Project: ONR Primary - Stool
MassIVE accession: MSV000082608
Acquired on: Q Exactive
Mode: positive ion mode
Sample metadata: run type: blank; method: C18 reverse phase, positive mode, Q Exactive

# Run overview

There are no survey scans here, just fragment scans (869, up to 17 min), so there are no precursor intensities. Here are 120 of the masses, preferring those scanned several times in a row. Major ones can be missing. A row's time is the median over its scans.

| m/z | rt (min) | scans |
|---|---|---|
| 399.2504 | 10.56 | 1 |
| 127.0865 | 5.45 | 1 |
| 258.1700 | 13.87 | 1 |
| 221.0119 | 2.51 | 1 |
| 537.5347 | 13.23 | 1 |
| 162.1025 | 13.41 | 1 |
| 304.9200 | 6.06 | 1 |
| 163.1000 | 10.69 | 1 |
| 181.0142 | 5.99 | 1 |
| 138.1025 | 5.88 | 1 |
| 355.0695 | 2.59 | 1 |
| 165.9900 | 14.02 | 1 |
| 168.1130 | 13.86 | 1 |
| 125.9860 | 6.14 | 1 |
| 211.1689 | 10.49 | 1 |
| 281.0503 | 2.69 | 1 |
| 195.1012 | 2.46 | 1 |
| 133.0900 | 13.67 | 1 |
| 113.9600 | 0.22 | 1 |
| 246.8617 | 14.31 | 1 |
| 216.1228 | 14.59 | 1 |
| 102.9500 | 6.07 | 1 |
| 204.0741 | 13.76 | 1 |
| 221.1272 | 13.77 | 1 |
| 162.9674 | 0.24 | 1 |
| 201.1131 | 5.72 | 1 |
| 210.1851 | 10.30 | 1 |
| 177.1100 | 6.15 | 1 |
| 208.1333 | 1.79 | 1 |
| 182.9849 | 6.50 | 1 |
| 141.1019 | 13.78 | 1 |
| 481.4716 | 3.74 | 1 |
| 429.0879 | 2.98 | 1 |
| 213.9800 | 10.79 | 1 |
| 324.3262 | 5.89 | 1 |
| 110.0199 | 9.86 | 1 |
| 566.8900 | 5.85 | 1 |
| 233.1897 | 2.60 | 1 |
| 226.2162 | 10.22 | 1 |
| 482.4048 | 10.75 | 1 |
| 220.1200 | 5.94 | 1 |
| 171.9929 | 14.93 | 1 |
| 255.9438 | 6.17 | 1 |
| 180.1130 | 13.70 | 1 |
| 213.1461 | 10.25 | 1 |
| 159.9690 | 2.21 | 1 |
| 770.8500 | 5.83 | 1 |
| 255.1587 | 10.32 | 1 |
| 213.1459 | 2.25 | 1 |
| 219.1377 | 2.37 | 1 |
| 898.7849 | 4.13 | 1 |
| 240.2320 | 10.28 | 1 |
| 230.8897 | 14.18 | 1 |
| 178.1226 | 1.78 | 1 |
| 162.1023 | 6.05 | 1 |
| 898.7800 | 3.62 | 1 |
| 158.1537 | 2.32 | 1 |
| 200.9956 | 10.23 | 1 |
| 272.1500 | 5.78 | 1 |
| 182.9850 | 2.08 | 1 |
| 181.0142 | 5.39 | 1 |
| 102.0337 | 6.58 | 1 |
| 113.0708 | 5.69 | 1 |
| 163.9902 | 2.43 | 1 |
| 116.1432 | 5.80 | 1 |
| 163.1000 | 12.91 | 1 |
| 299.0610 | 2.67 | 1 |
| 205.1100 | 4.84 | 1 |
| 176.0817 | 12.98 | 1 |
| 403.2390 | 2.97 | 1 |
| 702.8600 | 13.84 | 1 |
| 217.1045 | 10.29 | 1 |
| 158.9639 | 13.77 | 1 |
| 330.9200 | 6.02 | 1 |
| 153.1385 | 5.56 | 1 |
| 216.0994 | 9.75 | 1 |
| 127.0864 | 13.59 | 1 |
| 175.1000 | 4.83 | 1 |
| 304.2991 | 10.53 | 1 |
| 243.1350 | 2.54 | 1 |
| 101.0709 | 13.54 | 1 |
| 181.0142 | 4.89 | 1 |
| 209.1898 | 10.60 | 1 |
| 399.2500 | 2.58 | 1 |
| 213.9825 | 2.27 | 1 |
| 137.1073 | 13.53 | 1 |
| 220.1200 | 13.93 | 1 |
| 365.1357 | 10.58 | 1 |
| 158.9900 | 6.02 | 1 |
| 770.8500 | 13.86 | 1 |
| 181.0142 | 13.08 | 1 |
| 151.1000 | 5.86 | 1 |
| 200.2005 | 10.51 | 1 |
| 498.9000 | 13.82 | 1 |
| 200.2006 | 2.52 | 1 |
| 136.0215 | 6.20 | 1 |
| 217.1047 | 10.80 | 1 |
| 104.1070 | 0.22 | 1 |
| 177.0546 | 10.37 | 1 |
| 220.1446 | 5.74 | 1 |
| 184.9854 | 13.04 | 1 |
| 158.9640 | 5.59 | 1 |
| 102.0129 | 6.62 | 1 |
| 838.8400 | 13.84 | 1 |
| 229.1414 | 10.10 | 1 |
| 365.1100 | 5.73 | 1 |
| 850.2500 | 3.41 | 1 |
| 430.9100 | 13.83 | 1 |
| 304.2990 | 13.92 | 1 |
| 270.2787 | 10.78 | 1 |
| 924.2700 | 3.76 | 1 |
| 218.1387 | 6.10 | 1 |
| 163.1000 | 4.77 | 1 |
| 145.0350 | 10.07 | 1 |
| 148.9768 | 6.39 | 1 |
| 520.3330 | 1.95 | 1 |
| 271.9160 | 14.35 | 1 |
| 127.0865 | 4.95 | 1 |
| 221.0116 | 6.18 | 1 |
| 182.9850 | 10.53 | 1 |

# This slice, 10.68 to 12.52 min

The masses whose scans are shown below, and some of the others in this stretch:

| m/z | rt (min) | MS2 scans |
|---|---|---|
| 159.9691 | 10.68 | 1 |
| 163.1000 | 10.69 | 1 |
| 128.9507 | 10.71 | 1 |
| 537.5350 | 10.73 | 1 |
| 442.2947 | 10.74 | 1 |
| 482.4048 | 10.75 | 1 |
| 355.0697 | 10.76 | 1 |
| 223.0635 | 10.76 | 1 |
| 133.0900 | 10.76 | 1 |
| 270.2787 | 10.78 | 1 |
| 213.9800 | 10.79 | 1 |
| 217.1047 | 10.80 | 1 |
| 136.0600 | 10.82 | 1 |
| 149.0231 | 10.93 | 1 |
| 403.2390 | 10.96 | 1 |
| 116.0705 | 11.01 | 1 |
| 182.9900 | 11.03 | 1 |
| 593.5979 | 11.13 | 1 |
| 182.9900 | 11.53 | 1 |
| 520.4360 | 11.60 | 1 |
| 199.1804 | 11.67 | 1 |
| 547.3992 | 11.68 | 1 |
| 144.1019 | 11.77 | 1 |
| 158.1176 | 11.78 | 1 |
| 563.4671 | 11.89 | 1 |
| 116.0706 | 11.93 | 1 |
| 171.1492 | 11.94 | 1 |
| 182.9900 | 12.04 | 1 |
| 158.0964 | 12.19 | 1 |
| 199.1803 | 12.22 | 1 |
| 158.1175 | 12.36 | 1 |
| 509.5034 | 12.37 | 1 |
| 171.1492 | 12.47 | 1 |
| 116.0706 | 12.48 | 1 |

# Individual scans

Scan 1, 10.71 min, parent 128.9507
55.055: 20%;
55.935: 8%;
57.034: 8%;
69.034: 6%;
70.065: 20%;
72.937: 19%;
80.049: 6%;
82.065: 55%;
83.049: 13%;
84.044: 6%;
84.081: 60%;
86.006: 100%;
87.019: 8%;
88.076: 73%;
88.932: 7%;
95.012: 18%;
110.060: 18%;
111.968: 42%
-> Formula: undetermined. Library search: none.

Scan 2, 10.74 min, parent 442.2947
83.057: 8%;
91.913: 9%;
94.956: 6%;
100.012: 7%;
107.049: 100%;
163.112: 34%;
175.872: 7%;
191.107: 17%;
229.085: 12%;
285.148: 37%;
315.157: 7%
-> Likely formula C27H36O4 ([M+NH4]+, ion C27H40NO4+). (p = 0.94).
Annotated peaks: 107.049: C7H7O+ | 163.112: C11H15O+ | 191.107: C12H15O2+ | 229.085: C14H13O3+ | 285.148: C18H21O3+ (C9H19NO lost)

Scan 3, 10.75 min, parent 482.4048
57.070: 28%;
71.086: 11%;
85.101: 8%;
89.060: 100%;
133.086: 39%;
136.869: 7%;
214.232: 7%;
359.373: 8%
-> Likely formula C25H52O7 ([M+NH4]+, ion C25H56NO7+). (p = 0.95).
Annotated peaks: 57.070: C4H9+ | 71.086: C5H11+ | 85.101: C6H13+

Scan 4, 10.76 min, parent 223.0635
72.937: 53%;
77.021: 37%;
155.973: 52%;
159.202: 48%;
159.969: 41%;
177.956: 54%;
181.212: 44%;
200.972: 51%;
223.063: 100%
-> Reads as inorganic or metal-containing ion. This scan alone may not settle the call. (p = 0.78)

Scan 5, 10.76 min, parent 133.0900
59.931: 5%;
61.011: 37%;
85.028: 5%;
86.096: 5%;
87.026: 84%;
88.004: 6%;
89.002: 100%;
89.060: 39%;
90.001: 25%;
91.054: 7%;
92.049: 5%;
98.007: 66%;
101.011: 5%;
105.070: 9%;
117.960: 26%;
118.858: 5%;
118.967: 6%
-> Low-mass fragments fit 105.070 C8H9+, 91.054 C7H7+, 86.096 C5H12N+. Formula: undetermined. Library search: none.

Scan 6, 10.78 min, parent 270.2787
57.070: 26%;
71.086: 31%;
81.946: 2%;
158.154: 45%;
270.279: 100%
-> Likely formula C17H35NO ([M+H]+, ion C17H36NO+). (p = 0.97).
Candidates for C17H35NO [M+H]+, with the chance of each: N,N-bis(2-ethylhexyl)formamide, CCCCC(CC)CN(C=O)CC(CC)CCCC 0.17 | N,N-dioctylformamide, CCCCCCCCN(C=O)CCCCCCCC 0.06 | N-octylnonanamide, CCCCCCCCNC(=O)CCCCCCCC 0.04 | not listed 0.73
Annotated peaks: 57.070: C4H9+ | 71.086: C5H11+ (C12H25NO lost) | 158.154: C9H20NO+ (C8H16 lost) | 270.279: C17H36NO+ precursor

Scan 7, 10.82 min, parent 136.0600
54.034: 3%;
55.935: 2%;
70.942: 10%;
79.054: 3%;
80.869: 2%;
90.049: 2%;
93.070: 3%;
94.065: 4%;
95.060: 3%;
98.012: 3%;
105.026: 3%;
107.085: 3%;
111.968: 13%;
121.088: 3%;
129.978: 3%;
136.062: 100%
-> Formula: undetermined. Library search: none.

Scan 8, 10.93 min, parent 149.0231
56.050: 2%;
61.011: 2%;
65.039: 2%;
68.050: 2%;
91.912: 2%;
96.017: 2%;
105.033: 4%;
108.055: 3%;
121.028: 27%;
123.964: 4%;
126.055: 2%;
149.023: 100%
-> Composition C8H5O3+; not identified further. (p = 0.97).
Annotated peaks: 65.039: C5H5+ (C3O3 lost) | 105.033: C7H5O+ (CO2 lost) | 121.028: C7H5O2+ (CO lost) | 149.023: C8H5O3+ precursor

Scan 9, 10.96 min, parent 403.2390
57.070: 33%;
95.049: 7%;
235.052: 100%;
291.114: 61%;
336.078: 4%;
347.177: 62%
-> Likely formula C24H35O3P ([M+H]+, ion C24H36O3P+). (p = 0.97).
Candidates for C24H35O3P [M+H]+, with the chance of each: CC(C)(C)c1ccc(OP(O)Oc2ccc(C(C)(C)C)cc2C(C)(C)C)cc1 0.12 | CC(C)(C)c1ccc(OP(O)Oc2ccccc2C(C)(C)C)c(C(C)(C)C)c1 0.09 | CCCCOP(Oc1ccc(C(C)(C)C)cc1)Oc1ccc(C(C)(C)C)cc1 (in silico) 0.04 | not listed 0.75
Annotated peaks: 57.070: C4H9+ | 235.052: C12H12O3P+ (C12H24 lost) | 291.114: C16H20O3P+ (C8H16 lost) | 347.177: C20H28O3P+ (C4H8 lost)

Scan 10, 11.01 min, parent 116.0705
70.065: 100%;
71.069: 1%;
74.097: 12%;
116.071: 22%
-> Likely formula C5H9NO2 ([M+H]+, ion C5H10NO2+). (p = 0.94).
Candidates for C5H9NO2 [M+H]+, with the chance of each: Proline, O=C(O)C1CCCN1 0.39 | Allylglycine, C=CCC(N)C(=O)O 0.04 | 2-amino-3-methylbut-3-enoic acid, C=C(C)C(N)C(=O)O 0.04 | not listed 0.53
Annotated peaks: 70.065: C4H8N+ (CH2O2 lost) | 116.071: C5H10NO2+ precursor

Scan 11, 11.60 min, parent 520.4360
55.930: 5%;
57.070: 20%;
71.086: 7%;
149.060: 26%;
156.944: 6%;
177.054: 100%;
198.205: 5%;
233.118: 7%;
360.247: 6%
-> Likely formula C32H54O4 ([M+NH4]+, ion C32H58NO4+). (p = 0.99).
Annotated peaks: 57.070: C4H9+ | 71.086: C5H11+ | 149.060: C9H9O2+ | 177.054: C10H9O3+ | 233.118: C14H17O3+

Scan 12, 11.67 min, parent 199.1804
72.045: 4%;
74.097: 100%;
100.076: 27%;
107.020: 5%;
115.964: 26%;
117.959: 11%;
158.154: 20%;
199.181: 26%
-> Likely formula C11H22N2O ([M+H]+, ion C11H23N2O+). (p = 0.95).
Candidates for C11H22N2O [M+H]+, with the chance of each: 3-cyclohexyl-1,1-diethylurea, CCN(CC)C(=O)NC1CCCCC1 0.11 | not listed 0.89
Annotated peaks: 72.045: C3H6NO+ (C8H17N lost) | 74.097: C4H12N+ (C7H11NO lost) | 100.076: C5H10NO+ (C6H13N lost) | 158.154: C9H20NO+ (C2H3N lost) | 199.181: C11H23N2O+ precursor

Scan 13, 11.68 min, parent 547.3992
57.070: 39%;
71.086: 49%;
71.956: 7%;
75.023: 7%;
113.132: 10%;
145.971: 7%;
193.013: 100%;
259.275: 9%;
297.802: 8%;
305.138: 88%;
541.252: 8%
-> Likely formula C33H54O6 ([M+H]+, ion C33H55O6+). (p = 0.99).
Annotated peaks: 57.070: C4H9+ | 71.086: C5H11+ | 113.132: C8H17+ | 193.013: C9H5O5+ | 305.138: C17H21O5+

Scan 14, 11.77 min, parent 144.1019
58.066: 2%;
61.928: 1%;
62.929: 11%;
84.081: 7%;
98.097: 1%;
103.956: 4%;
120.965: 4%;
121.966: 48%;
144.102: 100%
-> Best ion formula, uncertain: C7H14NO2+.

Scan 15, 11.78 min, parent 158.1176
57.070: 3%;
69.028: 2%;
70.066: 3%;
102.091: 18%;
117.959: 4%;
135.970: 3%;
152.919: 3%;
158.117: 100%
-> Composition C8H16NO2+; not identified further. (p = 1.00).
Annotated peaks: 57.070: C4H9+ (C4H7NO2 lost) | 70.066: C4H8N+ (C4H8O2 lost) | 102.091: C5H12NO+ (C3H4O lost) | 158.117: C8H16NO2+ precursor

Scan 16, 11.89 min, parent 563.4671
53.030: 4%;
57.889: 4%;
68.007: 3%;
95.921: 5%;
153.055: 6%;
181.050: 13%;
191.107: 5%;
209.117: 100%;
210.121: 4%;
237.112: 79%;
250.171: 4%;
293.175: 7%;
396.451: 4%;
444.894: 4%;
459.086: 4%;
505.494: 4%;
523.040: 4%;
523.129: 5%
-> Likely formula C35H62O5 ([M+H]+, ion C35H63O5+). (p = 0.94).
Annotated peaks: 153.055: C8H9O3+ | 181.050: C9H9O4+ | 191.107: C12H15O2+ | 209.117: C12H17O3+ | 237.112: C13H17O4+ | 293.175: C17H25O4+

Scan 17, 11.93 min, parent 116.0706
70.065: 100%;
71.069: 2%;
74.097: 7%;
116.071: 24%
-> Likely formula C5H9NO2 ([M+H]+, ion C5H10NO2+). (p = 0.92).
Candidates for C5H9NO2 [M+H]+, with the chance of each: Proline, O=C(O)C1CCCN1 0.42 | 2-amino-3-methylbut-3-enoic acid, C=C(C)C(N)C(=O)O 0.05 | Allylglycine, C=CCC(N)C(=O)O 0.03 | not listed 0.50
Annotated peaks: 70.065: C4H8N+ (CH2O2 lost) | 116.071: C5H10NO2+ precursor

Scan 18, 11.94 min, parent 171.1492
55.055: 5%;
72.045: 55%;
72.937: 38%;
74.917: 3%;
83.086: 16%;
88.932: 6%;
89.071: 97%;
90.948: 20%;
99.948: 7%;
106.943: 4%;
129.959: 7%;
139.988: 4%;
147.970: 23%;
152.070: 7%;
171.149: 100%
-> Likely formula C9H18N2O ([M+H]+, ion C9H19N2O+). (p = 0.96).
Candidates for C9H18N2O [M+H]+, with the chance of each: 3-Cyclohexyl-1,1-dimethylurea, CN(C)C(=O)NC1CCCCC1 0.29 | not listed 0.71
Annotated peaks: 55.055: C4H7+ (C5H12N2O lost) | 72.045: C3H6NO+ (C6H13N lost) | 83.086: C6H11+ (C3H8N2O lost) | 89.071: C3H9N2O+ (C6H10 lost) | 171.149: C9H19N2O+ precursor

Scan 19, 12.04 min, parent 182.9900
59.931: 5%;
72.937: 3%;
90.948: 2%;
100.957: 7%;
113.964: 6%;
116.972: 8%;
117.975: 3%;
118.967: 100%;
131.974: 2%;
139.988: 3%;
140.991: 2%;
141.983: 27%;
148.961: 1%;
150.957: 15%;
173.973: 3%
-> Reads as inorganic or metal-containing ion. (p = 0.80)

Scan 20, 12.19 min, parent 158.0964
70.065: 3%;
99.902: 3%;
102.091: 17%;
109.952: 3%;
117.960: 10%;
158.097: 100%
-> Best ion formula, uncertain: C11H12N+.

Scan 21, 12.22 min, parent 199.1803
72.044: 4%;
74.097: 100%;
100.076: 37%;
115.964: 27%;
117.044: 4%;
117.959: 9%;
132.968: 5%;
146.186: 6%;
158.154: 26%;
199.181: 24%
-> Likely formula C11H22N2O ([M+H]+, ion C11H23N2O+). (p = 0.94).
Candidates for C11H22N2O [M+H]+, with the chance of each: 3-cyclohexyl-1,1-diethylurea, CCN(CC)C(=O)NC1CCCCC1 0.11 | not listed 0.89
Annotated peaks: 74.097: C4H12N+ (C7H11NO lost) | 100.076: C5H10NO+ (C6H13N lost) | 158.154: C9H20NO+ (C2H3N lost) | 199.181: C11H23N2O+ precursor

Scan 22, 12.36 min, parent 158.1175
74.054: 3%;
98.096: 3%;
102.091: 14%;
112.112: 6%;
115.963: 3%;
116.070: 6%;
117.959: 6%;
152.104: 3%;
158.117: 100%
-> Best ion formula, uncertain: C8H16NO2+. (p = 0.61).
Annotated peaks: 98.096: C6H12N+ (C2H4O2 lost) | 102.091: C5H12NO+ (C3H4O lost) | 112.112: C7H14N+ (CH2O2 lost) | 116.070: C5H10NO2+ (C3H6 lost) | 158.117: C8H16NO2+ precursor

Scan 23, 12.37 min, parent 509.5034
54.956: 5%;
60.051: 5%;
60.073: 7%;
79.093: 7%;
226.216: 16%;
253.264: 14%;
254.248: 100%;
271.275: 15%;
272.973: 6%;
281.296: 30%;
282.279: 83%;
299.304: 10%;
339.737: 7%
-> Tentatively N-[2-(tetradecanoylamino)ethyl]hexadecanamide, CCCCCCCCCCCCCCCC(=O)NCCNC(=O)CCCCCCCCCCCCC or a related isomer (C32H64N2O2, [M+H]+). (p = 0.51). Likely class: Fatty Acyls.
Candidates for C32H64N2O2 [M+H]+, with the chance of each: N-[2-(tetradecanoylamino)ethyl]hexadecanamide, CCCCCCCCCCCCCCCC(=O)NCCNC(=O)CCCCCCCCCCCCC 0.30 | not listed 0.70
Annotated peaks: 226.216: C14H28NO+ | 253.264: C16H33N2+ | 254.248: C16H32NO+ | 271.275: C16H35N2O+ | 281.296: C18H37N2+ | 282.279: C18H36NO+ | 299.304: C18H39N2O+

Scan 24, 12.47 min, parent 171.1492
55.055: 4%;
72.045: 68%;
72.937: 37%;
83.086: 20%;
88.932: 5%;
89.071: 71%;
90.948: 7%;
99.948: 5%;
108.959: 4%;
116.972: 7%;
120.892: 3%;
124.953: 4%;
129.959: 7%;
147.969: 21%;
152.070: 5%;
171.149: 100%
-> Likely formula C9H18N2O ([M+H]+, ion C9H19N2O+). (p = 0.97).
Candidates for C9H18N2O [M+H]+, with the chance of each: 3-Cyclohexyl-1,1-dimethylurea, CN(C)C(=O)NC1CCCCC1 0.29 | not listed 0.71
Annotated peaks: 55.055: C4H7+ (C5H12N2O lost) | 72.045: C3H6NO+ (C6H13N lost) | 83.086: C6H11+ (C3H8N2O lost) | 89.071: C3H9N2O+ (C6H10 lost) | 171.149: C9H19N2O+ precursor

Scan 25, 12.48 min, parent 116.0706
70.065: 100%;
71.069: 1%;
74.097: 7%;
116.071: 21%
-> Likely formula C5H9NO2 ([M+H]+, ion C5H10NO2+). (p = 0.92). Likely class: Carboxylic acids and derivatives.
Candidates for C5H9NO2 [M+H]+, with the chance of each: Proline, O=C(O)C1CCCN1 0.42 | 2-amino-3-methylbut-3-enoic acid, C=C(C)C(N)C(=O)O 0.04 | Allylglycine, C=CCC(N)C(=O)O 0.03 | not listed 0.51
Annotated peaks: 70.065: C4H8N+ (CH2O2 lost) | 116.071: C5H10NO2+ precursor

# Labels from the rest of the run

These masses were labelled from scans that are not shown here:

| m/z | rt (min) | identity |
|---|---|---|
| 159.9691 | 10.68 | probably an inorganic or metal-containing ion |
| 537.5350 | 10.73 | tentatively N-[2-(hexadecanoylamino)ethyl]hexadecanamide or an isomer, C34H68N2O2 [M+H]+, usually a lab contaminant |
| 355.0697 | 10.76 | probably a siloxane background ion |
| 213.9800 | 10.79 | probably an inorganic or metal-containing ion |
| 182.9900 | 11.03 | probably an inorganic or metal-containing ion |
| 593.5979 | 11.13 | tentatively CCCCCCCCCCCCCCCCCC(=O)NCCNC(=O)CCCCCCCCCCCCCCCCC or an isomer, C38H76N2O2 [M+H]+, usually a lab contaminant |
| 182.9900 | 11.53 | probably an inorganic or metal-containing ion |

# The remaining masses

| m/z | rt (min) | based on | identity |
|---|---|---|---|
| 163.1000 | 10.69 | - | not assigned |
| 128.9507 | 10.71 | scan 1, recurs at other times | not assigned (perhaps background, or a peak's tail) |
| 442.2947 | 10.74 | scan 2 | probably C27H36O4 [M+NH4]+ |
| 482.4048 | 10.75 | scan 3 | probably C25H52O7 [M+NH4]+ |
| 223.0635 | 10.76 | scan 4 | probably an inorganic or metal-containing ion |
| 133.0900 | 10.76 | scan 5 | not assigned |
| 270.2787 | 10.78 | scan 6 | probably C17H35NO [M+H]+ |
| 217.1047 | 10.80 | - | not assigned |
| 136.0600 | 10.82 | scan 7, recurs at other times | not assigned (perhaps background, or a peak's tail) |
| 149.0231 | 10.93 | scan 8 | C8H5O3+ |
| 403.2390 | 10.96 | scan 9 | probably C24H35O3P [M+H]+ |
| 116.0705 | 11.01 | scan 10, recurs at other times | probably C5H9NO2 [M+H]+ (perhaps background, or a peak's tail) |
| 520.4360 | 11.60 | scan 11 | probably C32H54O4 [M+NH4]+ |
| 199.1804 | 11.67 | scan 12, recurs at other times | probably C11H22N2O [M+H]+ (perhaps background, or a peak's tail) |
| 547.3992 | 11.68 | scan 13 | probably C33H54O6 [M+H]+ |
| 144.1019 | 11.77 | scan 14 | tentatively C7H14NO2+ |
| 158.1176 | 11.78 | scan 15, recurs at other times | C8H16NO2+ (perhaps background, or a peak's tail) |
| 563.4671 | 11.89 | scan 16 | probably C35H62O5 [M+H]+ |
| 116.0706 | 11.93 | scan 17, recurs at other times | probably C5H9NO2 [M+H]+ (perhaps background, or a peak's tail) |
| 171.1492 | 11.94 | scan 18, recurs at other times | probably C9H18N2O [M+H]+ (perhaps background, or a peak's tail) |
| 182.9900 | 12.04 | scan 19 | probably an inorganic or metal-containing ion |
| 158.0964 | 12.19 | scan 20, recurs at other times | tentatively C11H12N+ (perhaps background, or a peak's tail) |
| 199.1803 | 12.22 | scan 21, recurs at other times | probably C11H22N2O [M+H]+ (perhaps background, or a peak's tail) |
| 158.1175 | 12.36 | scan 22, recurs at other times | tentatively C8H16NO2+ (perhaps background, or a peak's tail) |
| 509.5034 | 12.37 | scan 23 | tentatively N-[2-(tetradecanoylamino)ethyl]hexadecanamide or an isomer, C32H64N2O2 [M+H]+, usually a lab contaminant |
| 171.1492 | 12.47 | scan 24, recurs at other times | probably C9H18N2O [M+H]+ (perhaps background, or a peak's tail) |
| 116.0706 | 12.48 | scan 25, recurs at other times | probably C5H9NO2 [M+H]+ (perhaps background, or a peak's tail) |